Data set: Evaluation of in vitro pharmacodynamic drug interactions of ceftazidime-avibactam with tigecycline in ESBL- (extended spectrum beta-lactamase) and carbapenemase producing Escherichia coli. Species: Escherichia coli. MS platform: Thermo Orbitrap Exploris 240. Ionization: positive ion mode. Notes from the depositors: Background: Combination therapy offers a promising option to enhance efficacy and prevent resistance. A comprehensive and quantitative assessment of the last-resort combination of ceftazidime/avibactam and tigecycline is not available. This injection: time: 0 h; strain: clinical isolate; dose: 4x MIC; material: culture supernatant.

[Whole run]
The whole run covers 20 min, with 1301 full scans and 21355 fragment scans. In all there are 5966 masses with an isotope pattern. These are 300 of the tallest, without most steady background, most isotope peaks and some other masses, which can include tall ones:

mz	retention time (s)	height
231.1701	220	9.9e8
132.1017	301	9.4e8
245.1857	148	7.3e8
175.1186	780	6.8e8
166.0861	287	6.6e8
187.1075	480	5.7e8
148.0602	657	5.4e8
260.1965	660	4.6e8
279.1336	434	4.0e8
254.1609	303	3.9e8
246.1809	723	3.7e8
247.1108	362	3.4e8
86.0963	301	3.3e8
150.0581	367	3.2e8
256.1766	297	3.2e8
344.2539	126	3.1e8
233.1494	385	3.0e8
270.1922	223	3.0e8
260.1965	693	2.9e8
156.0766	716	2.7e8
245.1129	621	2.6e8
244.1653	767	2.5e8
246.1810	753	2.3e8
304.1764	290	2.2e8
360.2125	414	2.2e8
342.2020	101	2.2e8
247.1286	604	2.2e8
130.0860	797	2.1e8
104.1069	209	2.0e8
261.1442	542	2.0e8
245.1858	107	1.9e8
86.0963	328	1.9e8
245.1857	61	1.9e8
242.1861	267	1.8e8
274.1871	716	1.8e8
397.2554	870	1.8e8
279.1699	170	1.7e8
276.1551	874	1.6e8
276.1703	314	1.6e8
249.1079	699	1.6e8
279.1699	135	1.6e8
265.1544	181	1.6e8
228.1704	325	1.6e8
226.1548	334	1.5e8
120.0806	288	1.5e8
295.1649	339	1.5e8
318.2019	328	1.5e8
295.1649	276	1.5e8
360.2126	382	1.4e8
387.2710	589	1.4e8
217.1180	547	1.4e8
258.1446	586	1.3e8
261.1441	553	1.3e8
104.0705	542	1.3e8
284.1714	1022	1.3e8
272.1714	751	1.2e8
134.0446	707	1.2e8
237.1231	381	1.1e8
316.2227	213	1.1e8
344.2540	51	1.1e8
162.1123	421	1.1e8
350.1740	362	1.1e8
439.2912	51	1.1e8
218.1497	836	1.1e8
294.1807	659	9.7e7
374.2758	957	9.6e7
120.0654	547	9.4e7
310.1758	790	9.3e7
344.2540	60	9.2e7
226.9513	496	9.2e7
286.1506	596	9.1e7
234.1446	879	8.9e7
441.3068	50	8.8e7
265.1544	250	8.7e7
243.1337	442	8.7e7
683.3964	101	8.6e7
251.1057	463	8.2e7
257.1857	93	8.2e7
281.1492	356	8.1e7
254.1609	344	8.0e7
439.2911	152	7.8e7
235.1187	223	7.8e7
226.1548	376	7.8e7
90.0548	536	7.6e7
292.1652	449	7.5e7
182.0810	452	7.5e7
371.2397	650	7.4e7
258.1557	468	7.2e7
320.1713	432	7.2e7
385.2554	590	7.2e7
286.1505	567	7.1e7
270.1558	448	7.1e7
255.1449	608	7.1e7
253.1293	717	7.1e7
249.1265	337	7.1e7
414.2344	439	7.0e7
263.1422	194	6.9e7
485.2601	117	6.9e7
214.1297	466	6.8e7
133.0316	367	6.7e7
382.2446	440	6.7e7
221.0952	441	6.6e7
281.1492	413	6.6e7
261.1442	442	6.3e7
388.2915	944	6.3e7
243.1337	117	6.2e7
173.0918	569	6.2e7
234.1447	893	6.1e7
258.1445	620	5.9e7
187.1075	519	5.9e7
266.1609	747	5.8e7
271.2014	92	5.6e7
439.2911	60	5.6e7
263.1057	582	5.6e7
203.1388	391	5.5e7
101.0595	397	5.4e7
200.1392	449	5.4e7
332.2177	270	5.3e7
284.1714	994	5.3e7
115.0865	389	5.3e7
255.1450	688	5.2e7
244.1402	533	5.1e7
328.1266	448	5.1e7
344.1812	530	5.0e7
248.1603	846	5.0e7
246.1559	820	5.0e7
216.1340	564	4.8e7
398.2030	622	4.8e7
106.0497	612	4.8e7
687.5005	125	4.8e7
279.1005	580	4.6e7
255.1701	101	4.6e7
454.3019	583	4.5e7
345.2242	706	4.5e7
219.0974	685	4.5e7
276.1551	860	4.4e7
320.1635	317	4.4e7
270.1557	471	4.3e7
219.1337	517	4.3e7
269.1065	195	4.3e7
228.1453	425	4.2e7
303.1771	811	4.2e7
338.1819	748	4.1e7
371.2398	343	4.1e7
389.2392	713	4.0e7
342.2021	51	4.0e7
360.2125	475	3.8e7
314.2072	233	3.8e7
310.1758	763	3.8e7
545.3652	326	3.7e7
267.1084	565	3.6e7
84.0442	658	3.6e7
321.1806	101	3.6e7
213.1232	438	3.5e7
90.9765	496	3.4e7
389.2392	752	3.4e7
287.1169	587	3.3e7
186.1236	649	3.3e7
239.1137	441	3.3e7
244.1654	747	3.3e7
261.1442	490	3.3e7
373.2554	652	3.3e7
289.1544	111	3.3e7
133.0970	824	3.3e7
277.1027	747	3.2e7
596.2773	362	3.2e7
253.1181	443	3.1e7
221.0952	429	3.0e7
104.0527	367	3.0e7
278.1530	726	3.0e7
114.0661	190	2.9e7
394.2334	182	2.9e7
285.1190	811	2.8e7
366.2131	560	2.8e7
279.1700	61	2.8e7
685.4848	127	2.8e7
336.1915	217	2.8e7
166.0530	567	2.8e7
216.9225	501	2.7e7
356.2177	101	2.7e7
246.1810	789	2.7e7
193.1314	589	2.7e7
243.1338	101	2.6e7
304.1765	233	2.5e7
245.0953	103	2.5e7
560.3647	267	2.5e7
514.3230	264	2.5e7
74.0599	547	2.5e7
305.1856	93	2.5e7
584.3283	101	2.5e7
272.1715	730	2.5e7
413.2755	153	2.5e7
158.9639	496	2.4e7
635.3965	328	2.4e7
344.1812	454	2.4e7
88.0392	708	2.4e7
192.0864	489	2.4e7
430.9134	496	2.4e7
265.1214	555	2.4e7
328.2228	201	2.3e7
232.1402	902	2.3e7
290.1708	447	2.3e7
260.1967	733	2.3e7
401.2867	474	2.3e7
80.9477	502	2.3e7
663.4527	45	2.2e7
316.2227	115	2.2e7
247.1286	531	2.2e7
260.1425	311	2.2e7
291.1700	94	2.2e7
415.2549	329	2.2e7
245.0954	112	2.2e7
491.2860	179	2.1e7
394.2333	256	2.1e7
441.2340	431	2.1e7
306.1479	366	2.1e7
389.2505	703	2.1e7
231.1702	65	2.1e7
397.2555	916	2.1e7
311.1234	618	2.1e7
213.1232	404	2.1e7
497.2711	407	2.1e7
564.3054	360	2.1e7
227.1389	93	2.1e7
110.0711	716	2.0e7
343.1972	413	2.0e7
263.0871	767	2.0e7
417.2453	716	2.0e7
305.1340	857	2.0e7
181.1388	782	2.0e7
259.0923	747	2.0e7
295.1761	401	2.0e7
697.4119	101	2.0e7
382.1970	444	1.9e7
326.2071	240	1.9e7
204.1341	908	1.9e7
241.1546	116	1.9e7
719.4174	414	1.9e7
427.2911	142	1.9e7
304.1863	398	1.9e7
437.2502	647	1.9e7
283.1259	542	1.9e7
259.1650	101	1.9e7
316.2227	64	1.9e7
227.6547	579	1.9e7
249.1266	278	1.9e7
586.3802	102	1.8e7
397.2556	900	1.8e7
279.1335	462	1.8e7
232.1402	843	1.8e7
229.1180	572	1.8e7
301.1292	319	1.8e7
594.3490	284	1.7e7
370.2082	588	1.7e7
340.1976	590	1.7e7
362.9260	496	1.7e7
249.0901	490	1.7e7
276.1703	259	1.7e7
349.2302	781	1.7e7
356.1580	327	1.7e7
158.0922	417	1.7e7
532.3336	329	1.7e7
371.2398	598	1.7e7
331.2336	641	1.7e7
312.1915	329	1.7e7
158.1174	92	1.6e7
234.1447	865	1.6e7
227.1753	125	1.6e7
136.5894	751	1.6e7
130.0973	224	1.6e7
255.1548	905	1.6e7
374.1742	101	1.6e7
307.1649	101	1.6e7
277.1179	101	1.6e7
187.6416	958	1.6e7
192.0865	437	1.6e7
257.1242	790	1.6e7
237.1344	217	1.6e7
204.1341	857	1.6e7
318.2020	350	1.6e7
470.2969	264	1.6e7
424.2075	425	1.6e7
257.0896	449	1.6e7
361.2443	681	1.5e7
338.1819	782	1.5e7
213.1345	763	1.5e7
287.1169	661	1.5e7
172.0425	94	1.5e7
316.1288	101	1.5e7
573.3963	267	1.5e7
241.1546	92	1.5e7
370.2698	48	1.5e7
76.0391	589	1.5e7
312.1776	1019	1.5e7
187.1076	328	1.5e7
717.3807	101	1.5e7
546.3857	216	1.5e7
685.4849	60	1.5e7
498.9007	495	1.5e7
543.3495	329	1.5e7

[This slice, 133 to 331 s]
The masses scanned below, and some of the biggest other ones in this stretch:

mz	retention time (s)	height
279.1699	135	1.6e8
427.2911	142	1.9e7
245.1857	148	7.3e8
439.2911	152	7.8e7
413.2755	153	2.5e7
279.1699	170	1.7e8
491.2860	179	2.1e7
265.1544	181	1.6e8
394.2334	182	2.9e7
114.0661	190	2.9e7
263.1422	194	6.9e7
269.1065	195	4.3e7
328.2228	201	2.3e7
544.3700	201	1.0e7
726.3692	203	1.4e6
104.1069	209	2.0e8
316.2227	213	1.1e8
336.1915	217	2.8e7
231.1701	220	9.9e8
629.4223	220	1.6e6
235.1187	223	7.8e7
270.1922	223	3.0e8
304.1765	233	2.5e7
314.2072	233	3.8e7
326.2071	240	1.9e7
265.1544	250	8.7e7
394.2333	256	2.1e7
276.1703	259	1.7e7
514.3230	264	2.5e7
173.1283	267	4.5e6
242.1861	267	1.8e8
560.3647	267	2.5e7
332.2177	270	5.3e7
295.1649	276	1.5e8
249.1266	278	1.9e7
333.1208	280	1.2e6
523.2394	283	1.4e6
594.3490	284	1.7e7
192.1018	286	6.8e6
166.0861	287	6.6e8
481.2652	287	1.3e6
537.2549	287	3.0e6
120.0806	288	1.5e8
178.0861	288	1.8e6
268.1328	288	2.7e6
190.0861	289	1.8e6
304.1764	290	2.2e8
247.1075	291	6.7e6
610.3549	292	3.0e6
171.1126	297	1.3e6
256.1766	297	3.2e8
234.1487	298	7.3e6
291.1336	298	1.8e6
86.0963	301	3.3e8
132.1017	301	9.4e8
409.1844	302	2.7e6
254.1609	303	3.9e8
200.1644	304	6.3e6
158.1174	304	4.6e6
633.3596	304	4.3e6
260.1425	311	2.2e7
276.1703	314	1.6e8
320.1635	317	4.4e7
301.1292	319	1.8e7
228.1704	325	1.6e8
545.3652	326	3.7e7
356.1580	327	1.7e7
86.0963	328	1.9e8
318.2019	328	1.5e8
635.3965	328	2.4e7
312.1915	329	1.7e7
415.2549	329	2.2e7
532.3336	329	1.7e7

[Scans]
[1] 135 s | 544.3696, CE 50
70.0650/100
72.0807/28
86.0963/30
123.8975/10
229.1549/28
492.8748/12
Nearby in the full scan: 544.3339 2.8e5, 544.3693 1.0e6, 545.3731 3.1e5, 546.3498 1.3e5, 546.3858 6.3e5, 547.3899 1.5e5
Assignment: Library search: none. No confident formula. Small ions: 86.0963 C5H12N+, 72.0807 C4H10N+, 70.0650 C4H8N+. Commonly read as 86.0963 (leucine or isoleucine immonium), 70.0650 (proline immonium), though other structures fit.

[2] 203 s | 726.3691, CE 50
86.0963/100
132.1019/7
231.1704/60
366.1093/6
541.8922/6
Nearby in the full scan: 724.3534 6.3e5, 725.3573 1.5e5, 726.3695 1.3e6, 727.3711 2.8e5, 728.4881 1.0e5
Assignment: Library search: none. No confident formula. Small ions: 132.1019 C6H14NO2+, 86.0963 C5H12N+. Commonly read as 86.0963 (leucine or isoleucine immonium), though other structures fit.

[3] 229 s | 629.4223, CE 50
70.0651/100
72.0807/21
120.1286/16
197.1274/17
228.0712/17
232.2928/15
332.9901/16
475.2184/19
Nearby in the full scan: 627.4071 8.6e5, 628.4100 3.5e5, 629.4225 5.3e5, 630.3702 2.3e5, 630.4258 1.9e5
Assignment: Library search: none. No confident formula. Small ions: 72.0807 C4H10N+, 70.0651 C4H8N+. Commonly read as 70.0651 (proline immonium), though other structures fit.

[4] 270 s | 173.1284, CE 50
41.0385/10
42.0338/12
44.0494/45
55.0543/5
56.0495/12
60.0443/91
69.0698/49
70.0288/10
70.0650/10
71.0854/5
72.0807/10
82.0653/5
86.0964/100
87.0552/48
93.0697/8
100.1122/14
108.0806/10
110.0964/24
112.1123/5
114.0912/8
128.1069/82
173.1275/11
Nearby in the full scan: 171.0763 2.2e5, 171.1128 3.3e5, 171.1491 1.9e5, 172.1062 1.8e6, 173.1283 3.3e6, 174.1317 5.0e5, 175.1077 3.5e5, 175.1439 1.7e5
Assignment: Likely formula C8H16N2O2 ([M+H]+, ion C8H17N2O2+).
Peak formulas, by exact mass: 41.0385: C3H5+; 42.0338: C2H4N+; 44.0494: C2H6N+; 55.0543: C4H7+; 56.0495: C3H6N+; 60.0443: C2H6NO+; 69.0698: C5H9+; 70.0288: C3H4NO+; 70.0650: C4H8N+; 71.0854: C5H11+; 72.0807: C4H10N+; 82.0653: C5H8N+ (C3H9NO2 lost); 86.0964: C5H12N+ (C3H5NO2 lost); 87.0552: C3H7N2O+ (C5H10O lost); 93.0697: C7H9+; 100.1122: C6H14N+ (C2H3NO2 lost); 108.0806: C7H10N+; 110.0964: C7H12N+ (CH5NO2 lost); 112.1123: C7H14N+ (CH3NO2 lost); 114.0912: C6H12NO+ (C2H5NO lost); 128.1069: C7H14NO+ (CH3NO lost); 173.1275: precursor

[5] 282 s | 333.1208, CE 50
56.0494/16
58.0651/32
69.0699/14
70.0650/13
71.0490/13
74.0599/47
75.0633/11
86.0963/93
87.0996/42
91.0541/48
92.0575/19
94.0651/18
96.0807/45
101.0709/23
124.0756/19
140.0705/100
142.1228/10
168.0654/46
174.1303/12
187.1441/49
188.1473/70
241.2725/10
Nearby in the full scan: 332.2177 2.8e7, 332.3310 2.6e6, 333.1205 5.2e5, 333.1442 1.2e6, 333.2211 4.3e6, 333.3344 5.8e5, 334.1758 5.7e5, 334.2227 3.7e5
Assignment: Likely H-Tyr-Leu-OH, CC(C)CC(NC(=O)C(N)Cc1ccc(O)cc1)C(=O)O or a close isomer (C15H22N2O4, [M+K]+). This ion alone may not settle the call. The spectrum may be mixed.
Peak formulas, by exact mass: 56.0494: C3H6N+; 58.0651: C3H8N+; 69.0699: C5H9+; 70.0650: C4H8N+; 71.0490: C4H7O+; 74.0599: C3H8NO+; 86.0963: C5H12N+; 91.0541: C7H7+; 94.0651: C6H8N+; 96.0807: C6H10N+; 101.0709: C4H9N2O+; 124.0756: C7H10NO+; 140.0705: C7H10NO2+; 142.1228: C8H16NO+; 168.0654: C8H10NO3+; 187.1441: C9H19N2O2+

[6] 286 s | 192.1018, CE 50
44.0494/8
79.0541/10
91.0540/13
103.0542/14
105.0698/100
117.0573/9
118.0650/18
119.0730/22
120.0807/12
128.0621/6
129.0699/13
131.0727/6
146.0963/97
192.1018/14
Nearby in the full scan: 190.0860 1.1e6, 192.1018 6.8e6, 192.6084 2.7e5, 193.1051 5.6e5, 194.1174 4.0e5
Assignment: Ion formula C11H14NO2+; adduct and structure open.
Peak formulas, by exact mass: 44.0494: C2H6N+; 79.0541: C6H7+; 91.0540: C7H7+; 103.0542: C8H7+ (C3H7NO2 lost); 105.0698: C8H9+ (C3H5NO2 lost); 118.0650: C8H8N+ (C3H6O2 lost); 119.0730: C8H9N+•; 120.0807: C8H10N+ (C3H4O2 lost); 129.0699: C10H9+ (CH5NO2 lost); 146.0963: C10H12N+ (CH2O2 lost); 192.1018: precursor

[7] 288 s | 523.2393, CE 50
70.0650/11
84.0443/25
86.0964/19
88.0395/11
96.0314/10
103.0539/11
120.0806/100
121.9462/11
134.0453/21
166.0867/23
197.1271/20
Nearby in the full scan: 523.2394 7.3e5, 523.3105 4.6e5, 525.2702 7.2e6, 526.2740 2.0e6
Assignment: Ion formula C24H35N4O9+; adduct and structure open.
Peak formulas, by exact mass: 70.0650: C4H8N+; 84.0443: C4H6NO+; 86.0964: C5H12N+; 88.0395: C3H6NO2+; 103.0539: C8H7+; 120.0806: C8H10N+; 134.0453: C4H8NO4+; 166.0867: C9H12NO2+

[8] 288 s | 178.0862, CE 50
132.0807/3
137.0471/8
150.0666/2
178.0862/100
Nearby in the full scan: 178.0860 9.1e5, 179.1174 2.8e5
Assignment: Likely formula C10H11NO2 ([M+H]+, ion C10H12NO2+).
Peak formulas, by exact mass: 132.0807: C9H10N+ (CH2O2 lost); 137.0471: C7H7NO2+•; 150.0666: C9H10O2+•; 178.0862: precursor
Candidates for C10H11NO2 [M+H]+, with the chance of each: prop-2-enyl 4-aminobenzoate, C=CCOC(=O)c1ccc(N)cc1 (0.13); other (0.87)

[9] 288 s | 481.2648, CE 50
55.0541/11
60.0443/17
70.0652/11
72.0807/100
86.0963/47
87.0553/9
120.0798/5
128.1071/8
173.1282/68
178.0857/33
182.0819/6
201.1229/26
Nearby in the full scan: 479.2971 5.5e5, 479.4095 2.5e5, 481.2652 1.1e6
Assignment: Ion formula C23H37N4O7+; adduct and structure open.
Peak formulas, by exact mass: 55.0541: C4H7+; 60.0443: C2H6NO+; 70.0652: C4H8N+; 72.0807: C4H10N+; 86.0963: C5H12N+; 87.0553: C3H7N2O+; 120.0798: C8H10N+; 128.1071: C7H14NO+; 173.1282: C8H17N2O2+; 178.0857: C10H12NO2+; 182.0819: C9H12NO3+; 201.1229: C9H17N2O3+

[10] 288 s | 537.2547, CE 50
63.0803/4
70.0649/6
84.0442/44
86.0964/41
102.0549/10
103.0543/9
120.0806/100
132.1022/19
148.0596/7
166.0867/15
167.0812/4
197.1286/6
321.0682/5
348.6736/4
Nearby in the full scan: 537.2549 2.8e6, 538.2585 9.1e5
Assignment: Likely formula C25H36N4O9 ([M+H]+, ion C25H37N4O9+). Class: Polypeptides.
Peak formulas, by exact mass: 70.0649: C4H8N+; 84.0442: C4H6NO+; 86.0964: C5H12N+; 102.0549: C4H8NO2+; 103.0543: C8H7+; 120.0806: C8H10N+; 132.1022: C6H14NO2+; 148.0596: C5H10NO4+; 166.0867: C9H12NO2+; 167.0812: C8H11N2O2+; 197.1286: C10H17N2O2+; 321.0682: C9H13N4O9+
Candidates for C25H36N4O9 [M+H]+, with the chance of each: CCC(C)C(NC(=O)C(CCC(=O)O)NC(=O)C(CCC(=O)O)NC(=O)C(N)Cc1ccccc1)C(=O)O (0.17); other (0.83)

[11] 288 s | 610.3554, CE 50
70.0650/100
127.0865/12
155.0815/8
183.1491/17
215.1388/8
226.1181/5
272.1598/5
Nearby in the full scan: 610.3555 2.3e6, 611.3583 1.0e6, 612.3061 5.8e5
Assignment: Ion formula C28H48N7O8+; adduct and structure open.
Peak formulas, by exact mass: 70.0650: C4H8N+; 127.0865: C6H11N2O+; 155.0815: C7H11N2O2+; 183.1491: C10H19N2O+; 215.1388: C10H19N2O3+; 226.1181: C10H16N3O3+; 272.1598: C12H22N3O4+

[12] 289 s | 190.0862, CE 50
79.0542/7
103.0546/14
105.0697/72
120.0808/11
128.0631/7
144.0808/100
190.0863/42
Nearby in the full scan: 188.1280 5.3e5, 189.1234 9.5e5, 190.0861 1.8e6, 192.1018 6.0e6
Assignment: Likely formula C11H11NO2 ([M+H]+, ion C11H12NO2+).
Peak formulas, by exact mass: 79.0542: C6H7+; 103.0546: C8H7+ (C3H5NO2 lost); 105.0697: C8H9+ (C3H3NO2 lost); 120.0808: C8H10N+ (C3H2O2 lost); 144.0808: C10H10N+ (CH2O2 lost); 190.0863: precursor
Candidates for C11H11NO2 [M+H]+, with the chance of each: 2-(ethynylamino)-3-phenylpropanoic acid, C#CNC(Cc1ccccc1)C(=O)O (0.13); other (0.87)

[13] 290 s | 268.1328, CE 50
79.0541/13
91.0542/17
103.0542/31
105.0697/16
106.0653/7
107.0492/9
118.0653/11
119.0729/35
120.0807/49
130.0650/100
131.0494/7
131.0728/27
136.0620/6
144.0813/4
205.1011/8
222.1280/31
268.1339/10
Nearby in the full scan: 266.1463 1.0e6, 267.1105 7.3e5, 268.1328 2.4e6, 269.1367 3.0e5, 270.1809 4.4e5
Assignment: Ion formula C17H18NO2+; adduct and structure open. Class: Carboxylic acids and derivatives.
Peak formulas, by exact mass: 79.0541: C6H7+; 91.0542: C7H7+; 103.0542: C8H7+; 105.0697: C8H9+; 106.0653: C7H8N+; 107.0492: C7H7O+; 118.0653: C8H8N+; 119.0729: C8H9N+•; 120.0807: C8H10N+; 130.0650: C9H8N+; 131.0494: C9H7O+; 131.0728: C9H9N+•; 144.0813: C10H10N+; 205.1011: C16H13+ (CH5NO2 lost); 222.1280: C16H16N+ (CH2O2 lost); 268.1339: precursor
Candidates, with the chance of each: O=C(O)C(Cc1ccccc1)NCC(O)c1ccccc1 as [M+H-H2O]+ (in silico) (0.17); 2-(1,3-dihydroisoindol-2-yl)-3-phenylpropanoic acid, O=C(O)C(Cc1ccccc1)N1Cc2ccccc2C1 as [M+H]+ (0.09); other (0.74)

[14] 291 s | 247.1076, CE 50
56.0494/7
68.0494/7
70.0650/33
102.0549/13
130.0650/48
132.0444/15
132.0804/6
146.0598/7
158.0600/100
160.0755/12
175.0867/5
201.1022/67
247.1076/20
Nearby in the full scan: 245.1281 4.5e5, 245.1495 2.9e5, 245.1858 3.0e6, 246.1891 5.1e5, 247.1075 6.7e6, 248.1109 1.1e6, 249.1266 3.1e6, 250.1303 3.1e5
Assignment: Likely formula C13H14N2O3 ([M+H]+, ion C13H15N2O3+). Class: Carboxylic acids and derivatives.
Peak formulas, by exact mass: 56.0494: C3H6N+; 68.0494: C4H6N+; 70.0650: C4H8N+; 102.0549: C4H8NO2+; 130.0650: C9H8N+; 132.0444: C8H6NO+; 132.0804: C9H10N+; 146.0598: C9H8NO+; 158.0600: C10H8NO+ (C3H7NO2 lost); 160.0755: C10H10NO+ (C3H5NO2 lost); 175.0867: C10H11N2O+ (C3H4O2 lost); 201.1022: C12H13N2O+ (CH2O2 lost); 247.1076: precursor
Candidates for C13H14N2O3 [M+H]+, with the chance of each: CC1NC(C(=O)O)CC12C(=O)Nc1ccccc12 (in silico) (0.10); CC1NC(C)C2(OC1=O)C(=O)Nc1ccccc12 (in silico) (0.03); other (0.87)

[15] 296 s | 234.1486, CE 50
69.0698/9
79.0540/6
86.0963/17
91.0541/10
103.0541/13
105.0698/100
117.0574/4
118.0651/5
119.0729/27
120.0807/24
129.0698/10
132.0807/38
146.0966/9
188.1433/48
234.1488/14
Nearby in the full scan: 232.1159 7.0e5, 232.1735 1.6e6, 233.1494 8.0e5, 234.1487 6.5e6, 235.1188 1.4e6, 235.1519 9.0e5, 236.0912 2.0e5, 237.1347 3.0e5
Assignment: Ion formula C14H20NO2+; adduct and structure open.
Peak formulas, by exact mass: 69.0698: C5H9+; 79.0540: C6H7+; 86.0963: C5H12N+; 91.0541: C7H7+; 103.0541: C8H7+; 105.0698: C8H9+; 118.0651: C8H8N+; 119.0729: C8H9N+•; 120.0807: C8H10N+; 129.0698: C10H9+; 132.0807: C9H10N+; 146.0966: C10H12N+ (C4H8O2 lost); 188.1433: C13H18N+ (CH2O2 lost); 234.1488: precursor

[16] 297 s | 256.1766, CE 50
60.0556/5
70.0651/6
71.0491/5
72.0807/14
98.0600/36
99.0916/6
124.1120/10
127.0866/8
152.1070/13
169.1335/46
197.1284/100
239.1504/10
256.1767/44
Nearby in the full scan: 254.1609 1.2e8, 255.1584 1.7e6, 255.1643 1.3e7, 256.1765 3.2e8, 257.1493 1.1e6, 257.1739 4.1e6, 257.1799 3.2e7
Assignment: Ion formula C11H22N5O2+; adduct and structure open.
Peak formulas, by exact mass: 70.0651: C4H8N+; 71.0491: C4H7O+; 72.0807: C4H10N+; 98.0600: C5H8NO+; 99.0916: C5H11N2+; 124.1120: C8H14N+; 127.0866: C6H11N2O+; 152.1070: C9H14NO+; 169.1335: C9H17N2O+ (C2H5N3O lost); 197.1284: C10H17N2O2+ (CH5N3 lost); 239.1504: C11H19N4O2+ (NH3 lost); 256.1767: precursor

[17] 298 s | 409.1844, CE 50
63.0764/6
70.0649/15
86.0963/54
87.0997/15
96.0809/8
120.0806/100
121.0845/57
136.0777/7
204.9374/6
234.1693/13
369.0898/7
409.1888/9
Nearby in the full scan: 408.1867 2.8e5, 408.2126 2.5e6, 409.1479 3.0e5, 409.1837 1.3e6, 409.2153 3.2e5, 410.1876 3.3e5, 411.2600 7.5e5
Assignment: Likely formula C17H30N4O5 ([M+K]+, ion C17H30KN4O5+). This ion alone may not settle the call.
Peak formulas, by exact mass: 70.0649: C4H8N+; 86.0963: C5H12N+; 96.0809: C6H10N+; 120.0806: C8H10N+; 234.1693: C11H24NO4+; 409.1888: precursor

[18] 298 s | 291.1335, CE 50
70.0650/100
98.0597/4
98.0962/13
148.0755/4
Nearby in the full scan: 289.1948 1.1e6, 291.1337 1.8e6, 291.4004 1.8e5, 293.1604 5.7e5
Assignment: Likely formula C15H18N2O4 ([M+H]+, ion C15H19N2O4+).
Peak formulas, by exact mass: 70.0650: C4H8N+; 98.0597: C5H8NO+; 98.0962: C6H12N+; 148.0755: C9H10NO+

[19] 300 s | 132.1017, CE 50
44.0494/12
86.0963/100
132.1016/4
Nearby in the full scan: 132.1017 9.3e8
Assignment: Ion formula C6H14NO2+; adduct and structure open. Class: Carboxylic acids and derivatives. Possibly formed in the source.
Peak formulas, by exact mass: 44.0494: C2H6N+ (C4H8O2 lost); 86.0963: C5H12N+ (CH2O2 lost); 132.1016: precursor

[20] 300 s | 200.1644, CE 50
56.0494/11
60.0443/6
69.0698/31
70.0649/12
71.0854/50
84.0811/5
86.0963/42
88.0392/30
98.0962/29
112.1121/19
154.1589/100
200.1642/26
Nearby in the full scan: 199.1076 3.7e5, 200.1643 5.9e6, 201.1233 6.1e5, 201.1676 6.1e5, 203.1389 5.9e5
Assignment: Likely formula C11H21NO2 ([M+H]+, ion C11H22NO2+).
Peak formulas, by exact mass: 56.0494: C3H6N+; 60.0443: C2H6NO+; 69.0698: C5H9+; 70.0649: C4H8N+; 71.0854: C5H11+; 84.0811: C5H10N+; 86.0963: C5H12N+; 88.0392: C3H6NO2+; 98.0962: C6H12N+; 112.1121: C7H14N+ (C4H8O2 lost); 154.1589: C10H20N+ (CH2O2 lost); 200.1642: precursor

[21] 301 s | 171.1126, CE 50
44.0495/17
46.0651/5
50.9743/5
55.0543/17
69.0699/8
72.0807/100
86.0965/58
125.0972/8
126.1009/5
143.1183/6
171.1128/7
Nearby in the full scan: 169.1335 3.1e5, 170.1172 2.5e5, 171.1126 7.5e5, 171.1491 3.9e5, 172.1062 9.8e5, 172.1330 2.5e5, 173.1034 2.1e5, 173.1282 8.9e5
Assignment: Ion formula C8H15N2O2+; adduct and structure open.
Peak formulas, by exact mass: 44.0495: C2H6N+; 46.0651: C2H8N+; 55.0543: C4H7+; 69.0699: C5H9+; 72.0807: C4H10N+ (C4H5NO2 lost); 86.0965: C5H12N+ (C3H3NO2 lost); 143.1183: C7H15N2O+ (CO lost); 171.1128: precursor

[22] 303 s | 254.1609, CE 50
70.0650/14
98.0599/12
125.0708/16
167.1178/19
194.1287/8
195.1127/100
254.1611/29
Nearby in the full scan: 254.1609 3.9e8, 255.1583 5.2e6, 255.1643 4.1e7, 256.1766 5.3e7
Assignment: Ion formula C11H20N5O2+; adduct and structure open.
Peak formulas, by exact mass: 70.0650: C4H8N+; 98.0599: C5H8NO+; 125.0708: C6H9N2O+; 167.1178: C9H15N2O+ (C2H5N3O lost); 194.1287: C10H16N3O+ (CH4N2O lost); 195.1127: C10H15N2O2+ (CH5N3 lost); 254.1611: precursor

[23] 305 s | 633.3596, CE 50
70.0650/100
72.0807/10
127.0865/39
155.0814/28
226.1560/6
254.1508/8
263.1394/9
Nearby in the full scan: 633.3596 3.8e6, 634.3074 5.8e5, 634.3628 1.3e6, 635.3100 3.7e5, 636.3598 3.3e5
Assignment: Likely formula C31H48N6O8 ([M+H]+, ion C31H49N6O8+).
Peak formulas, by exact mass: 70.0650: C4H8N+; 72.0807: C4H10N+; 127.0865: C6H11N2O+; 155.0814: C7H11N2O2+; 263.1394: C14H19N2O3+

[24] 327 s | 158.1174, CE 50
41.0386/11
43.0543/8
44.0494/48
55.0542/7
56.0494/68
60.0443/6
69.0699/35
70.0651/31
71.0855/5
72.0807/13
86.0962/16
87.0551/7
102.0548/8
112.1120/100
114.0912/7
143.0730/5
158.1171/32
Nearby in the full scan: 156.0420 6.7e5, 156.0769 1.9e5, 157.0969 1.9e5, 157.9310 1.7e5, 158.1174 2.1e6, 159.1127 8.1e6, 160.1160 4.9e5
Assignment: Likely formula C8H15NO2 ([M+H]+, ion C8H16NO2+). Class: Carboxylic acids and derivatives.
Peak formulas, by exact mass: 41.0386: C3H5+; 43.0543: C3H7+; 44.0494: C2H6N+; 55.0542: C4H7+; 56.0494: C3H6N+; 60.0443: C2H6NO+ (C6H10O lost); 69.0699: C5H9+ (C3H7NO2 lost); 70.0651: C4H8N+ (C4H8O2 lost); 71.0855: C5H11+ (C3H5NO2 lost); 72.0807: C4H10N+ (C4H6O2 lost); 86.0962: C5H12N+ (C3H4O2 lost); 102.0548: C4H8NO2+ (C4H8 lost); 112.1120: C7H14N+ (CH2O2 lost); 114.0912: C6H12NO+ (C2H4O lost); 158.1171: precursor
Candidates for C8H15NO2 [M+H]+, with the chance of each: 2-(ethenylamino)-4-methylpentanoic acid, C=CNC(CC(C)C)C(=O)O (0.15); 2-methyl-4-(2-methylpropyl)-1,3-oxazolidin-5-one, CC(C)CC1NC(C)OC1=O (0.09); 2-(pentylideneamino)propanoic acid, CCCCC=NC(C)C(=O)O (0.06); C=CNC(C(=O)O)C(C)CC (in silico) (0.05); other (0.65)

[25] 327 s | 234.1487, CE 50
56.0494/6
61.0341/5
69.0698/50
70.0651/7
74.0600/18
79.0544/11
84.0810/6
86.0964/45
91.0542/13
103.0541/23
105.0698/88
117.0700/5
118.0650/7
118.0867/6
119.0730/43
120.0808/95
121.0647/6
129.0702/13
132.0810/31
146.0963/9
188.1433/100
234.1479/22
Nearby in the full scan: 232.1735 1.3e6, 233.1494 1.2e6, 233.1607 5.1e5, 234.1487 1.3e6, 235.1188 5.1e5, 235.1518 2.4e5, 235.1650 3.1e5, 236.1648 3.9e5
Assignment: Ion formula C14H20NO2+; adduct and structure open.
Peak formulas, by exact mass: 56.0494: C3H6N+; 69.0698: C5H9+; 70.0651: C4H8N+; 74.0600: C3H8NO+; 79.0544: C6H7+; 84.0810: C5H10N+; 86.0964: C5H12N+; 91.0542: C7H7+; 103.0541: C8H7+; 105.0698: C8H9+; 117.0700: C9H9+; 118.0650: C8H8N+; 118.0867: C5H12NO2+; 119.0730: C8H9N+•; 120.0808: C8H10N+; 121.0647: C8H9O+; 129.0702: C10H9+; 132.0810: C9H10N+; 146.0963: C10H12N+ (C4H8O2 lost); 188.1433: C13H18N+ (CH2O2 lost); 234.1479: precursor

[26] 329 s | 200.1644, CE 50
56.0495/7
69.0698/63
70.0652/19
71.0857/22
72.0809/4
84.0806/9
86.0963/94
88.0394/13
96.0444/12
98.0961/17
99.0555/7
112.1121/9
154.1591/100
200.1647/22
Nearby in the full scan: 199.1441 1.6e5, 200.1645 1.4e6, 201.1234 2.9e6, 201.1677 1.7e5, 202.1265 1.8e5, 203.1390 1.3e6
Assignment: Likely formula C11H21NO2 ([M+H]+, ion C11H22NO2+).
Peak formulas, by exact mass: 56.0495: C3H6N+; 69.0698: C5H9+; 70.0652: C4H8N+; 71.0857: C5H11+; 72.0809: C4H10N+; 84.0806: C5H10N+; 86.0963: C5H12N+; 88.0394: C3H6NO2+; 96.0444: C5H6NO+; 98.0961: C6H12N+; 112.1121: C7H14N+ (C4H8O2 lost); 154.1591: C10H20N+ (CH2O2 lost); 200.1647: precursor

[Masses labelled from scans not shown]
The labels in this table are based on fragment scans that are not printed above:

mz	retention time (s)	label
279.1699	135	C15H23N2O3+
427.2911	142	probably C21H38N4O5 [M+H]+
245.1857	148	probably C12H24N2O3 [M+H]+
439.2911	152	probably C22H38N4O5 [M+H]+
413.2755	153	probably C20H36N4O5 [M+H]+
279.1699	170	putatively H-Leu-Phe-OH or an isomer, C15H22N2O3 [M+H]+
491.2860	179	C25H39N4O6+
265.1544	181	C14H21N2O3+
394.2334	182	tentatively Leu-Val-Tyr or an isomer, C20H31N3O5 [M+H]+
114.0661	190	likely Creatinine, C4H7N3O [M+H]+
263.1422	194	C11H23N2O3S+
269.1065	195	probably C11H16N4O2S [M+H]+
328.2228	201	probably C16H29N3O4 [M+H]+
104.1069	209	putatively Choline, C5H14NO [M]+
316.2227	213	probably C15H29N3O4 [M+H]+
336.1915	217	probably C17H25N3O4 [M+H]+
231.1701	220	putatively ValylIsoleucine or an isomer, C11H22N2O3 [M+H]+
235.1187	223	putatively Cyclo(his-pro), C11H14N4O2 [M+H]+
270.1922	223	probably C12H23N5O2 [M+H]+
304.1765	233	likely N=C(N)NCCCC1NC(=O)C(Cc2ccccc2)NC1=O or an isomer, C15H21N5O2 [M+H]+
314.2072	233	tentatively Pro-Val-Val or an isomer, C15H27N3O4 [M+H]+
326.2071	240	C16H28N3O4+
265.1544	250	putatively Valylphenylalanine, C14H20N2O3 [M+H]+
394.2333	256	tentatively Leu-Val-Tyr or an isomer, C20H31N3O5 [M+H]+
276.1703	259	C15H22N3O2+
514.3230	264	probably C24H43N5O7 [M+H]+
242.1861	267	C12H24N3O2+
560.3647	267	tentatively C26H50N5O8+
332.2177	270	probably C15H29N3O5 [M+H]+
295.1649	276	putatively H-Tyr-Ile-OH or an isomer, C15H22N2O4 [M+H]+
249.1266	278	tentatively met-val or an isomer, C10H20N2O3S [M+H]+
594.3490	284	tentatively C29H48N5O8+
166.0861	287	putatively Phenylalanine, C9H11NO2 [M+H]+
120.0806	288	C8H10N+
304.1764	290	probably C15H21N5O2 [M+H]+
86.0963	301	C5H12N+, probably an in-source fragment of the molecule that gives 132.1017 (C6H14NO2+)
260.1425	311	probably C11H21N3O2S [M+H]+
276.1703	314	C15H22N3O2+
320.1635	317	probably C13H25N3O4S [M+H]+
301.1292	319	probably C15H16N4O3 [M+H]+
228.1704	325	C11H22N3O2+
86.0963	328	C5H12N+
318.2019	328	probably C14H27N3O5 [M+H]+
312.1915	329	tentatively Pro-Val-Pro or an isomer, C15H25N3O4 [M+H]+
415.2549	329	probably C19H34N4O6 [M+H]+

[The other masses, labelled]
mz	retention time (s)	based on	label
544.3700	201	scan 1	unassigned
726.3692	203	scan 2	unassigned
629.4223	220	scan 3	unassigned
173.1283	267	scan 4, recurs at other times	probably C8H16N2O2 [M+H]+ (perhaps background, or a peak's tail)
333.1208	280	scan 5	likely H-Tyr-Leu-OH or an isomer, C15H22N2O4 [M+K]+ (the spectrum may be mixed)
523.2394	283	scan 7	C24H35N4O9+
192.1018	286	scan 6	C11H14NO2+
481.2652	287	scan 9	C23H37N4O7+
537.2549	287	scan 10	probably C25H36N4O9 [M+H]+
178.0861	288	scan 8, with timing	C10H12NO2+, probably an in-source fragment of the molecule that gives 481.2652 (C23H37N4O7+)
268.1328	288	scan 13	C17H18NO2+
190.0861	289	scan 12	probably C11H11NO2 [M+H]+
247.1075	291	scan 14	probably C13H14N2O3 [M+H]+
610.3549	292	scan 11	C28H48N7O8+
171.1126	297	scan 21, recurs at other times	C8H15N2O2+ (perhaps background, or a peak's tail)
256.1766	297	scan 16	C11H22N5O2+
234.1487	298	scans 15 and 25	C14H20NO2+
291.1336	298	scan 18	probably C15H18N2O4 [M+H]+
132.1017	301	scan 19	C6H14NO2+
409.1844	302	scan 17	probably C17H30N4O5 [M+K]+
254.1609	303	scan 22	C11H20N5O2+
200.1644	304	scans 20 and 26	probably C11H21NO2 [M+H]+
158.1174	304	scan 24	probably C8H15NO2 [M+H]+
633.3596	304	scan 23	probably C31H48N6O8 [M+H]+
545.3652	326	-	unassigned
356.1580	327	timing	probably [M+K]+ of the molecule that gives 318.2019 (C14H27N3O5)
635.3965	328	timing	probably [2M+H]+ of the molecule that gives 318.2019 (C14H27N3O5)
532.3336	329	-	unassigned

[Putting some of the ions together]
- At 328 s, 3 masses probably come from one molecule, C14H27N3O5: 318.2019 [M+H]+, 356.1580 [M+K]+ and 635.3965 [2M+H]+.